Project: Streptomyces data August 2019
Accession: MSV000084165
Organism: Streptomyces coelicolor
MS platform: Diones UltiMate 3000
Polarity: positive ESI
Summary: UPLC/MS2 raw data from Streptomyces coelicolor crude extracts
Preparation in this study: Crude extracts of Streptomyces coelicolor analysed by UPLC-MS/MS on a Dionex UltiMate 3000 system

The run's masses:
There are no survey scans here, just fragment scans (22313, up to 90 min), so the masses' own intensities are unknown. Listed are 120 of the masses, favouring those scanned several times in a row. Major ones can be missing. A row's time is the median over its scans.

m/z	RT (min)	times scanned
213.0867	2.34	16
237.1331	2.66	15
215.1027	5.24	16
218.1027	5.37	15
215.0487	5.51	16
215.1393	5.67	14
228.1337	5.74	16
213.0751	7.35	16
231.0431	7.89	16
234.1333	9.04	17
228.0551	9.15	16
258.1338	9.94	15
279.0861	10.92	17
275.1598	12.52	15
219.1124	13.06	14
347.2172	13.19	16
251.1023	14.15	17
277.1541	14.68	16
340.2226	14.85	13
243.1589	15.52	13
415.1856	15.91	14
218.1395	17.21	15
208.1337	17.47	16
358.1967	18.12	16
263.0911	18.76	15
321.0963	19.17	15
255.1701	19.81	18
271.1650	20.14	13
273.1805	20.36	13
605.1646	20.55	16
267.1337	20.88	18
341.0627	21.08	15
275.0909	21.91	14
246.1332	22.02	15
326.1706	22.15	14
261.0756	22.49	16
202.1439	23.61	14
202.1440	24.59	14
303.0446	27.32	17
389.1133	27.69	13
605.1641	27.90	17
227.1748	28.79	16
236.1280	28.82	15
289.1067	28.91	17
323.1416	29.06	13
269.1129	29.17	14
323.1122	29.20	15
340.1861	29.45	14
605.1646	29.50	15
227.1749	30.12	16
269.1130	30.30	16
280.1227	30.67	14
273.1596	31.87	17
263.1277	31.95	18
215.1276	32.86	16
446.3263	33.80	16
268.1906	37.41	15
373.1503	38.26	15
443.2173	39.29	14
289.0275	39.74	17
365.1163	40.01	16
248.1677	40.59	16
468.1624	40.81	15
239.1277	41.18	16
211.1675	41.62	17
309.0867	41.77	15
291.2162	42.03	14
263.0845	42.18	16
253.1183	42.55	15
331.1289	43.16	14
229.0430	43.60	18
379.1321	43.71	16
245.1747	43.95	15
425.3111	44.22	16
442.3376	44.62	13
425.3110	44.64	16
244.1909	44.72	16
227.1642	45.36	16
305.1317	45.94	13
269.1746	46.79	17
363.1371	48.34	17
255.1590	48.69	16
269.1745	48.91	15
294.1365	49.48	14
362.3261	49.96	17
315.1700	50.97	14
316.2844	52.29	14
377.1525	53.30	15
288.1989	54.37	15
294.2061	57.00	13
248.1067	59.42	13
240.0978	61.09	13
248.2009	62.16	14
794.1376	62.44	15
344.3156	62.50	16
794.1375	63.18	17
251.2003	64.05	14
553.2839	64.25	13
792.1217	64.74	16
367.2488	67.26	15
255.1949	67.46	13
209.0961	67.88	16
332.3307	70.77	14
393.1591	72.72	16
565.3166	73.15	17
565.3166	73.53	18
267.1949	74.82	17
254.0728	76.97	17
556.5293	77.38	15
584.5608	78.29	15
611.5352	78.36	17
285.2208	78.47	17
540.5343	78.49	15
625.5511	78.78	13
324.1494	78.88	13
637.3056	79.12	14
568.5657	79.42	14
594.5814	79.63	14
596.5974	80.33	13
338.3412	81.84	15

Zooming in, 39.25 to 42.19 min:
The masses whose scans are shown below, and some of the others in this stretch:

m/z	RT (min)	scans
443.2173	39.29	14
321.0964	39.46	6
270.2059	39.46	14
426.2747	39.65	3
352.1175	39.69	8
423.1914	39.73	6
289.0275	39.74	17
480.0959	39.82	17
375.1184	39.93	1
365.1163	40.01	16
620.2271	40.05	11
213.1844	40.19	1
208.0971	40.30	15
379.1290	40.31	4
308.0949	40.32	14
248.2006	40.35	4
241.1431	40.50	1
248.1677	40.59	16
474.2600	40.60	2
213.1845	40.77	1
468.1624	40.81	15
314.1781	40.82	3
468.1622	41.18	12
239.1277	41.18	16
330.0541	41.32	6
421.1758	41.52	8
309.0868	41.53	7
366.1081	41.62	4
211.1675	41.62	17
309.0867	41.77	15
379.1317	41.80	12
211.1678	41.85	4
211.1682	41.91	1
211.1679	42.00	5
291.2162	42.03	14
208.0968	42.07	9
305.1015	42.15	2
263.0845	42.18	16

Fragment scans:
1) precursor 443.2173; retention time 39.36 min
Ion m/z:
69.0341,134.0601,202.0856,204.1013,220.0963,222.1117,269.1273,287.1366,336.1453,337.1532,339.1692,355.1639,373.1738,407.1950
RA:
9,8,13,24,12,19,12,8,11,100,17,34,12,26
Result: Composition C24H31N2O6+; not identified further. Estimated probability 0.95.
Peak assignments: m/z 69.0341 C4H5O+ | m/z 134.0601 C8H8NO+ | m/z 202.0856 C12H12NO2+ | m/z 204.1013 C12H14NO2+ | m/z 220.0963 C12H14NO3+ | m/z 222.1117 C12H16NO3+ | m/z 269.1273 C16H17N2O2+ | m/z 287.1366 C16H19N2O3+ | m/z 337.1532 C20H21N2O3+ | m/z 339.1692 C20H23N2O3+ | m/z 355.1639 C20H23N2O4+ | m/z 373.1738 C20H25N2O5+ | m/z 407.1950 C24H27N2O4+

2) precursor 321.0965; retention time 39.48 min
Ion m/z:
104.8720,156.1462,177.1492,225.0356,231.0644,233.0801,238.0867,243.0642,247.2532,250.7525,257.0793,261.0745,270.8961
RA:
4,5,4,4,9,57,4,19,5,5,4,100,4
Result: Likely formula C16H16O7 ([M+H]+, ion C16H17O7+). Estimated probability 0.95.
Peak assignments: m/z 231.0644 C13H11O4+ | m/z 233.0801 C13H13O4+ | m/z 243.0642 C14H11O4+ | m/z 257.0793 C15H13O4+ | m/z 261.0745 C14H13O5+

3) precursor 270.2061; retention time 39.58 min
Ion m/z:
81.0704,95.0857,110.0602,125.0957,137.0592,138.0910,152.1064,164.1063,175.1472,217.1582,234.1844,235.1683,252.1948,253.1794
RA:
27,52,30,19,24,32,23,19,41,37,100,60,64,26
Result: Composition C15H28NO3+; not identified further. Estimated probability 1.00.
Peak assignments: m/z 81.0704 C6H9+ | m/z 95.0857 C7H11+ | m/z 110.0602 C6H8NO+ | m/z 125.0957 C8H13O+ | m/z 137.0592 C8H9O2+ | m/z 138.0910 C8H12NO+ | m/z 152.1064 C9H14NO+ | m/z 175.1472 C13H19+ | m/z 217.1582 C15H21O+ | m/z 234.1844 C15H24NO+ | m/z 235.1683 C15H23O2+ | m/z 252.1948 C15H26NO2+ | m/z 253.1794 C15H25O3+

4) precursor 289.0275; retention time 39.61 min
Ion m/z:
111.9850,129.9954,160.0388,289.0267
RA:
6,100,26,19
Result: Best ion formula, uncertain: C13H9N2O4S+. Estimated probability 0.67.
Candidates for C13H8N2O4S [M+H]+, with the chance of each: O=C(O)c1csc(C(=O)c2c[nH]c3cc(O)ccc23)n1 (in silico) (0.08) | O=C(O)c1csc(C(=O)c2c[nH]c3ccc(O)cc23)n1 (in silico) (0.06) | other (0.86)
Peak assignments: m/z 111.9850 C4H2NOS+ | m/z 129.9954 C4H4NO2S+ | m/z 160.0388 C9H6NO2+ | m/z 289.0267 precursor

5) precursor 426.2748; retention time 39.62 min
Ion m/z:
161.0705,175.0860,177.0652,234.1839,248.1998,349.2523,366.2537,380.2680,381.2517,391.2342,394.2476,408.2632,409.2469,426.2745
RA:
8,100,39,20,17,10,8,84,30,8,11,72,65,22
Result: Composition C25H36N3O3+; not identified further. Estimated probability 1.00.
Peak assignments: m/z 161.0705 C9H9N2O+ | m/z 175.0860 C10H11N2O+ | m/z 177.0652 C9H9N2O2+ | m/z 234.1839 C15H24NO+ | m/z 248.1998 C16H26NO+ | m/z 366.2537 C23H32N3O+ | m/z 380.2680 C24H34N3O+ | m/z 381.2517 C24H33N2O2+ | m/z 394.2476 C24H32N3O2+ | m/z 408.2632 C25H34N3O2+ | m/z 409.2469 C25H33N2O3+ | m/z 426.2745 precursor

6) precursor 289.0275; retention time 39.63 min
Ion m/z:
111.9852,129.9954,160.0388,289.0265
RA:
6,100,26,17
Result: Best ion formula, uncertain: C13H9N2O4S+. Estimated probability 0.67.
Candidates for C13H8N2O4S [M+H]+, with the chance of each: O=C(O)c1csc(C(=O)c2c[nH]c3cc(O)ccc23)n1 (in silico) (0.08) | O=C(O)c1csc(C(=O)c2c[nH]c3ccc(O)cc23)n1 (in silico) (0.06) | other (0.86)
Peak assignments: m/z 111.9852 C4H2NOS+ | m/z 129.9954 C4H4NO2S+ | m/z 160.0388 C9H6NO2+ | m/z 289.0265 precursor

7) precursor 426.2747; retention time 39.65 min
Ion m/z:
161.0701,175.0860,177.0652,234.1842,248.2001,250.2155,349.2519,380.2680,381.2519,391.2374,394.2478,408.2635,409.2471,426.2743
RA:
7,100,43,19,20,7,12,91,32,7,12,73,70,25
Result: Composition C25H36N3O3+; not identified further. Estimated probability 1.00.
Peak assignments: m/z 161.0701 C9H9N2O+ | m/z 175.0860 C10H11N2O+ | m/z 177.0652 C9H9N2O2+ | m/z 234.1842 C15H24NO+ | m/z 248.2001 C16H26NO+ | m/z 250.2155 C16H28NO+ | m/z 380.2680 C24H34N3O+ | m/z 381.2519 C24H33N2O2+ | m/z 391.2374 C25H31N2O2+ | m/z 394.2478 C24H32N3O2+ | m/z 408.2635 C25H34N3O2+ | m/z 409.2471 C25H33N2O3+ | m/z 426.2743 precursor

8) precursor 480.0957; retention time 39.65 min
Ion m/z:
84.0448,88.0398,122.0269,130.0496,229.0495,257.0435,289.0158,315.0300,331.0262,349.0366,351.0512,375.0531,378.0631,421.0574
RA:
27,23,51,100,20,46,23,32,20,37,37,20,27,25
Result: Likely formula C21H21NO10S ([M+H]+, ion C21H22NO10S+). Estimated probability 0.98. Class: Carboxylic acids and derivatives.
Peak assignments: m/z 84.0448 C4H6NO+ | m/z 88.0398 C3H6NO2+ | m/z 122.0269 C3H8NO2S+ | m/z 130.0496 C5H8NO3+ | m/z 229.0495 C13H9O4+ | m/z 257.0435 C14H9O5+ | m/z 289.0158 C14H9O5S+ | m/z 331.0262 C16H11O6S+ | m/z 349.0366 C16H13O7S+ | m/z 351.0512 C16H15O7S+ | m/z 375.0531 C18H15O7S+ | m/z 378.0631 C17H16NO7S+ | m/z 421.0574 C19H17O9S+

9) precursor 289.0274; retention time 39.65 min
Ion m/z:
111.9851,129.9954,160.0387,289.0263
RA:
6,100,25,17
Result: Best ion formula, uncertain: C13H9N2O4S+. Estimated probability 0.67.
Candidates for C13H8N2O4S [M+H]+, with the chance of each: O=C(O)c1csc(C(=O)c2c[nH]c3cc(O)ccc23)n1 (in silico) (0.08) | O=C(O)c1csc(C(=O)c2c[nH]c3ccc(O)cc23)n1 (in silico) (0.06) | other (0.86)
Peak assignments: m/z 111.9851 C4H2NOS+ | m/z 129.9954 C4H4NO2S+ | m/z 160.0387 C9H6NO2+ | m/z 289.0263 precursor

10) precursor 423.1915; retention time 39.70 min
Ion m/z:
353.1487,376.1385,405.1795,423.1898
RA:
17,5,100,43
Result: Likely formula C24H26N2O5 ([M+H]+, ion C24H27N2O5+). Estimated probability 0.80.
Peak assignments: m/z 353.1487 C20H21N2O4+ | m/z 405.1795 C24H25N2O4+ | m/z 423.1898 precursor

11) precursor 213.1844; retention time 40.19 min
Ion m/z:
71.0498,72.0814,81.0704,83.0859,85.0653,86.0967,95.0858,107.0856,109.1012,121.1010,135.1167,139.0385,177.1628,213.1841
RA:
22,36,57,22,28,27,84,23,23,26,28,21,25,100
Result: Losses from the precursor: 2 H2O to 177.1628. Low-mass fragments fit 109.1012 C8H13+, 95.0858 C7H11+, 85.0653 C5H9O+, 83.0859 C6H11+, 81.0704 C6H9+, 71.0498 C4H7O+.

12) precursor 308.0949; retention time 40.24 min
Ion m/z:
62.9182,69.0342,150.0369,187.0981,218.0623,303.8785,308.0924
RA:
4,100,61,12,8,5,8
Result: Best ion formula, uncertain: C15H18NO4S+. Estimated probability 0.54.
Peak assignments: m/z 69.0342 C4H5O+ | m/z 150.0369 C8H8NS+ | m/z 187.0981 C12H13NO+• | m/z 218.0623 C12H12NOS+ | m/z 308.0924 precursor

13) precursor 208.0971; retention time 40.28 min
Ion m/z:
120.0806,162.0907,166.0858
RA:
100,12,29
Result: [M+H]+ of C11H13NO3; best candidate, uncertain: N-acetylphenylalanine, CC(=O)NC(Cc1ccccc1)C(=O)O. Estimated probability 0.61. Class: Carboxylic acids and derivatives.
Candidates for C11H13NO3 [M+H]+, with the chance of each: N-acetylphenylalanine, CC(=O)NC(Cc1ccccc1)C(=O)O (0.61) | other (0.39)
Peak assignments: m/z 120.0806 C8H10N+ | m/z 162.0907 C10H12NO+ | m/z 166.0858 C9H12NO2+

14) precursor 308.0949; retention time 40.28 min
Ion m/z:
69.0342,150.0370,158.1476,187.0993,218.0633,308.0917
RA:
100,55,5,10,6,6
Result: Best ion formula, uncertain: C15H18NO4S+. Estimated probability 0.54.
Peak assignments: m/z 69.0342 C4H5O+ | m/z 150.0370 C8H8NS+ | m/z 218.0633 C12H12NOS+ | m/z 308.0917 precursor

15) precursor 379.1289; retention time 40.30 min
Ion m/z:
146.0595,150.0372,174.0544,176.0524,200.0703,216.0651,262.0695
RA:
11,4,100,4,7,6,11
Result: Ranked ion formulas (unconfirmed): C13H23N4O7S+, score 0.08.

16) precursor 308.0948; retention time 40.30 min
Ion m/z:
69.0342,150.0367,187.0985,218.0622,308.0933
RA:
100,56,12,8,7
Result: Best ion formula, uncertain: C15H18NO4S+. Estimated probability 0.54.
Peak assignments: m/z 69.0342 C4H5O+ | m/z 150.0367 C8H8NS+ | m/z 187.0985 C12H13NO+• | m/z 218.0622 C12H12NOS+ | m/z 308.0933 precursor

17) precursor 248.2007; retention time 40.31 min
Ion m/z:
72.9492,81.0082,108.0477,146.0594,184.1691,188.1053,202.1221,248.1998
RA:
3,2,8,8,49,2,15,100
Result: Best ion formula, uncertain: C16H26NO+. Estimated probability 0.78.
Peak assignments: m/z 184.1691 C11H22NO+ | m/z 248.1998 precursor

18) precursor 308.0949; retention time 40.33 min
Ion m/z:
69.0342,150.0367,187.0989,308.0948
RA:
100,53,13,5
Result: Best ion formula, uncertain: C15H18NO4S+. Estimated probability 0.54.
Peak assignments: m/z 69.0342 C4H5O+ | m/z 150.0367 C8H8NS+ | m/z 187.0989 C12H13NO+• | m/z 308.0948 precursor

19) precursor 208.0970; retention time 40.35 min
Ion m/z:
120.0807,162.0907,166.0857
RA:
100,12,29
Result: [M+H]+ of C11H13NO3; best candidate, uncertain: N-acetylphenylalanine, CC(=O)NC(Cc1ccccc1)C(=O)O. Estimated probability 0.61. Class: Carboxylic acids and derivatives.
Candidates for C11H13NO3 [M+H]+, with the chance of each: N-acetylphenylalanine, CC(=O)NC(Cc1ccccc1)C(=O)O (0.61) | other (0.39)
Peak assignments: m/z 120.0807 C8H10N+ | m/z 162.0907 C10H12NO+ | m/z 166.0857 C9H12NO2+

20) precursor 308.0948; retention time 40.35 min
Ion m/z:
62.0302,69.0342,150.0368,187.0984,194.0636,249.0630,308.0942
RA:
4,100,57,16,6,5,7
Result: Best ion formula, uncertain: C15H18NO4S+. Estimated probability 0.54.
Peak assignments: m/z 69.0342 C4H5O+ | m/z 150.0368 C8H8NS+ | m/z 187.0984 C12H13NO+• | m/z 194.0636 C10H12NOS+ | m/z 308.0942 precursor

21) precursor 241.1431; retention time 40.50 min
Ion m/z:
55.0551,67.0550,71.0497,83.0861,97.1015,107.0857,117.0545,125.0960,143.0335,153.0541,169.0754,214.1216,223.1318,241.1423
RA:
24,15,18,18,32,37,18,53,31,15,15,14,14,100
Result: Composition C13H21O4+; not identified further. Estimated probability 0.99.
Peak assignments: m/z 55.0551 C4H7+ | m/z 67.0550 C5H7+ | m/z 71.0497 C4H7O+ | m/z 83.0861 C6H11+ | m/z 97.1015 C7H13+ | m/z 107.0857 C8H11+ | m/z 117.0545 C5H9O3+ | m/z 125.0960 C8H13O+ | m/z 143.0335 C6H7O4+ | m/z 153.0541 C8H9O3+ | m/z 223.1318 C13H19O3+ | m/z 241.1423 precursor

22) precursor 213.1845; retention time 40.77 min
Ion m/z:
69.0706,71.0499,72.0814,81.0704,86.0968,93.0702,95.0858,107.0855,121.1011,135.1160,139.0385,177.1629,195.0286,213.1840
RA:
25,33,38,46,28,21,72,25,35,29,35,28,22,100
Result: Losses from the precursor: 2 H2O to 177.1629. Low-mass fragments fit 95.0858 C7H11+, 81.0704 C6H9+, 71.0499 C4H7O+, 69.0706 C5H9+.

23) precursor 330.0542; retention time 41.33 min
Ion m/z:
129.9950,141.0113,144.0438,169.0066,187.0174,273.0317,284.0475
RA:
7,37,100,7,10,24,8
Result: Likely Indolokine A3, O=C(O)CNC(=O)c1csc(C(=O)c2c[nH]c3ccccc23)n1 (C15H11N3O4S, [M+H]+). Estimated probability 0.77.
Candidates for C15H11N3O4S [M+H]+, with the chance of each: Indolokine A3, O=C(O)CNC(=O)c1csc(C(=O)c2c[nH]c3ccccc23)n1 (0.77) | other (0.23)
Peak assignments: m/z 129.9950 C4H4NO2S+ | m/z 141.0113 C5H5N2OS+ | m/z 144.0438 C9H6NO+ from *C(=O)c1c[nH]c2ccccc12 | m/z 169.0066 C6H5N2O2S+ | m/z 273.0317 C13H9N2O3S+ | m/z 284.0475 C14H10N3O2S+

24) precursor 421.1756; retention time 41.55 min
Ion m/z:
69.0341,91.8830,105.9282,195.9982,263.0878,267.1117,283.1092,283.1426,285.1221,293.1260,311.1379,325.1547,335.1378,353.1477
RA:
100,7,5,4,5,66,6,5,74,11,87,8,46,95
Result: Best ion formula, uncertain: C24H25N2O5+. Estimated probability 0.56.
Peak assignments: m/z 69.0341 C4H5O+ | m/z 267.1117 C16H15N2O2+ | m/z 283.1092 C21H15O+ | m/z 283.1426 C17H19N2O2+ | m/z 285.1221 C16H17N2O3+ | m/z 293.1260 C18H17N2O2+ | m/z 311.1379 C18H19N2O3+ | m/z 325.1547 C19H21N2O3+ | m/z 335.1378 C20H19N2O3+ | m/z 353.1477 C20H21N2O4+

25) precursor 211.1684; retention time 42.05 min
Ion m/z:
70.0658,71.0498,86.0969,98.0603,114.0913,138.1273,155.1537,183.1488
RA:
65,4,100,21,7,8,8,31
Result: Low-mass fragments fit 155.1537 C9H19N2+, 138.1273 C9H16N+.

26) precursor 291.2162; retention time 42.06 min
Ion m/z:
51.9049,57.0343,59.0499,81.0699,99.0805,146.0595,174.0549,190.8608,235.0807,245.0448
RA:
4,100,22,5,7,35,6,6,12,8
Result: Likely formula C15H30O5 ([M+H]+, ion C15H31O5+). A better scan would help confirm this. Estimated probability 0.85.
Candidates, with the chance of each: C=CCOCC(C)OCC(C)OCC(C)OCC(C)O as [M+H]+ (0.28) | 2-[2-[2-(2-prop-2-enoxypropoxy)propoxy]propoxy]propan-1-ol, C=CCOC(C)COC(C)COC(C)COC(C)CO as [M+H]+ (0.09) | PPG (5), CC(O)COC(C)COC(C)COC(C)COC(C)CO as [M+H-H2O]+ (0.06) | other (0.57)
Peak assignments: m/z 57.0343 C3H5O+ | m/z 59.0499 C3H7O+ | m/z 81.0699 C6H9+ | m/z 99.0805 C6H11O+

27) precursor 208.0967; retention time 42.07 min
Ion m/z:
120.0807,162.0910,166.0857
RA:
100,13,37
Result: [M+H]+ of C11H13NO3; best candidate, uncertain: N-acetylphenylalanine, CC(=O)NC(Cc1ccccc1)C(=O)O. Estimated probability 0.61. Class: Carboxylic acids and derivatives.
Candidates for C11H13NO3 [M+H]+, with the chance of each: N-acetylphenylalanine, CC(=O)NC(Cc1ccccc1)C(=O)O (0.61) | other (0.39)
Peak assignments: m/z 120.0807 C8H10N+ | m/z 162.0910 C10H12NO+ | m/z 166.0857 C9H12NO2+

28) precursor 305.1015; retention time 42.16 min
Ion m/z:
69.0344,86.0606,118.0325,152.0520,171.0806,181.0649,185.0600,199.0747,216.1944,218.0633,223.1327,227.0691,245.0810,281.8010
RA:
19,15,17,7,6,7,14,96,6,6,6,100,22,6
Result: Likely formula C16H16O6 ([M+H]+, ion C16H17O6+). Estimated probability 0.82.
Peak assignments: m/z 171.0806 C12H11O+ | m/z 181.0649 C13H9O+ | m/z 185.0600 C12H9O2+ | m/z 199.0747 C13H11O2+ | m/z 227.0691 C14H11O3+ | m/z 245.0810 C14H13O4+

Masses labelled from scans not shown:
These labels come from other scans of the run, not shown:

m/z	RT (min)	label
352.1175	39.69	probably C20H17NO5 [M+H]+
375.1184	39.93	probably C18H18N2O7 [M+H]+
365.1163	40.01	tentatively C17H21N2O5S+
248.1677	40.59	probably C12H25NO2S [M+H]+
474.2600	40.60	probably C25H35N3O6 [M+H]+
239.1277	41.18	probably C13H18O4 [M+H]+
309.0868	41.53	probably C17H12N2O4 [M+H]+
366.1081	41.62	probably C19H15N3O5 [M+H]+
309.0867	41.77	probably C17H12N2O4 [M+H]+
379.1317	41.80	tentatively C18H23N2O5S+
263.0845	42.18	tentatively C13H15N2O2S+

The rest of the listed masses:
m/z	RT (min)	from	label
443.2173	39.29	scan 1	C24H31N2O6+
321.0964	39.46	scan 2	probably C16H16O7 [M+H]+
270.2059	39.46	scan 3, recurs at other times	C15H28NO3+ (perhaps background, or a peak's tail)
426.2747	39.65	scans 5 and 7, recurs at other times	C25H36N3O3+ (perhaps background, or a peak's tail)
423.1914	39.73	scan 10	probably C24H26N2O5 [M+H]+
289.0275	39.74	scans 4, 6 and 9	tentatively C13H9N2O4S+
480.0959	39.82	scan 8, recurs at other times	probably C21H21NO10S [M+H]+ (perhaps background, or a peak's tail)
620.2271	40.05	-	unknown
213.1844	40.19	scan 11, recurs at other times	unknown (perhaps background, or a peak's tail)
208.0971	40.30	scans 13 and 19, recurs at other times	tentatively N-acetylphenylalanine, C11H13NO3 [M+H]+ (perhaps background, or a peak's tail)
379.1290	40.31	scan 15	unknown
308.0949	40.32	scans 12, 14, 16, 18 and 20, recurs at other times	tentatively C15H18NO4S+ (perhaps background, or a peak's tail)
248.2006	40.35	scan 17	tentatively C16H26NO+
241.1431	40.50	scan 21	C13H21O4+
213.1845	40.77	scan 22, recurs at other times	unknown (perhaps background, or a peak's tail)
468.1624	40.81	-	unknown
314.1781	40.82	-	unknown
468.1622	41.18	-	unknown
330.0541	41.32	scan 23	likely Indolokine A3, C15H11N3O4S [M+H]+
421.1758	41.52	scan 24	tentatively C24H25N2O5+
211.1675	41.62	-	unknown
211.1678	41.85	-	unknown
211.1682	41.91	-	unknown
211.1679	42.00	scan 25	unknown
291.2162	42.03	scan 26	probably C15H30O5 [M+H]+
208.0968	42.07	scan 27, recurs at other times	tentatively N-acetylphenylalanine, C11H13NO3 [M+H]+ (perhaps background, or a peak's tail)
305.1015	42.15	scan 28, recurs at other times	probably C16H16O6 [M+H]+ (perhaps background, or a peak's tail)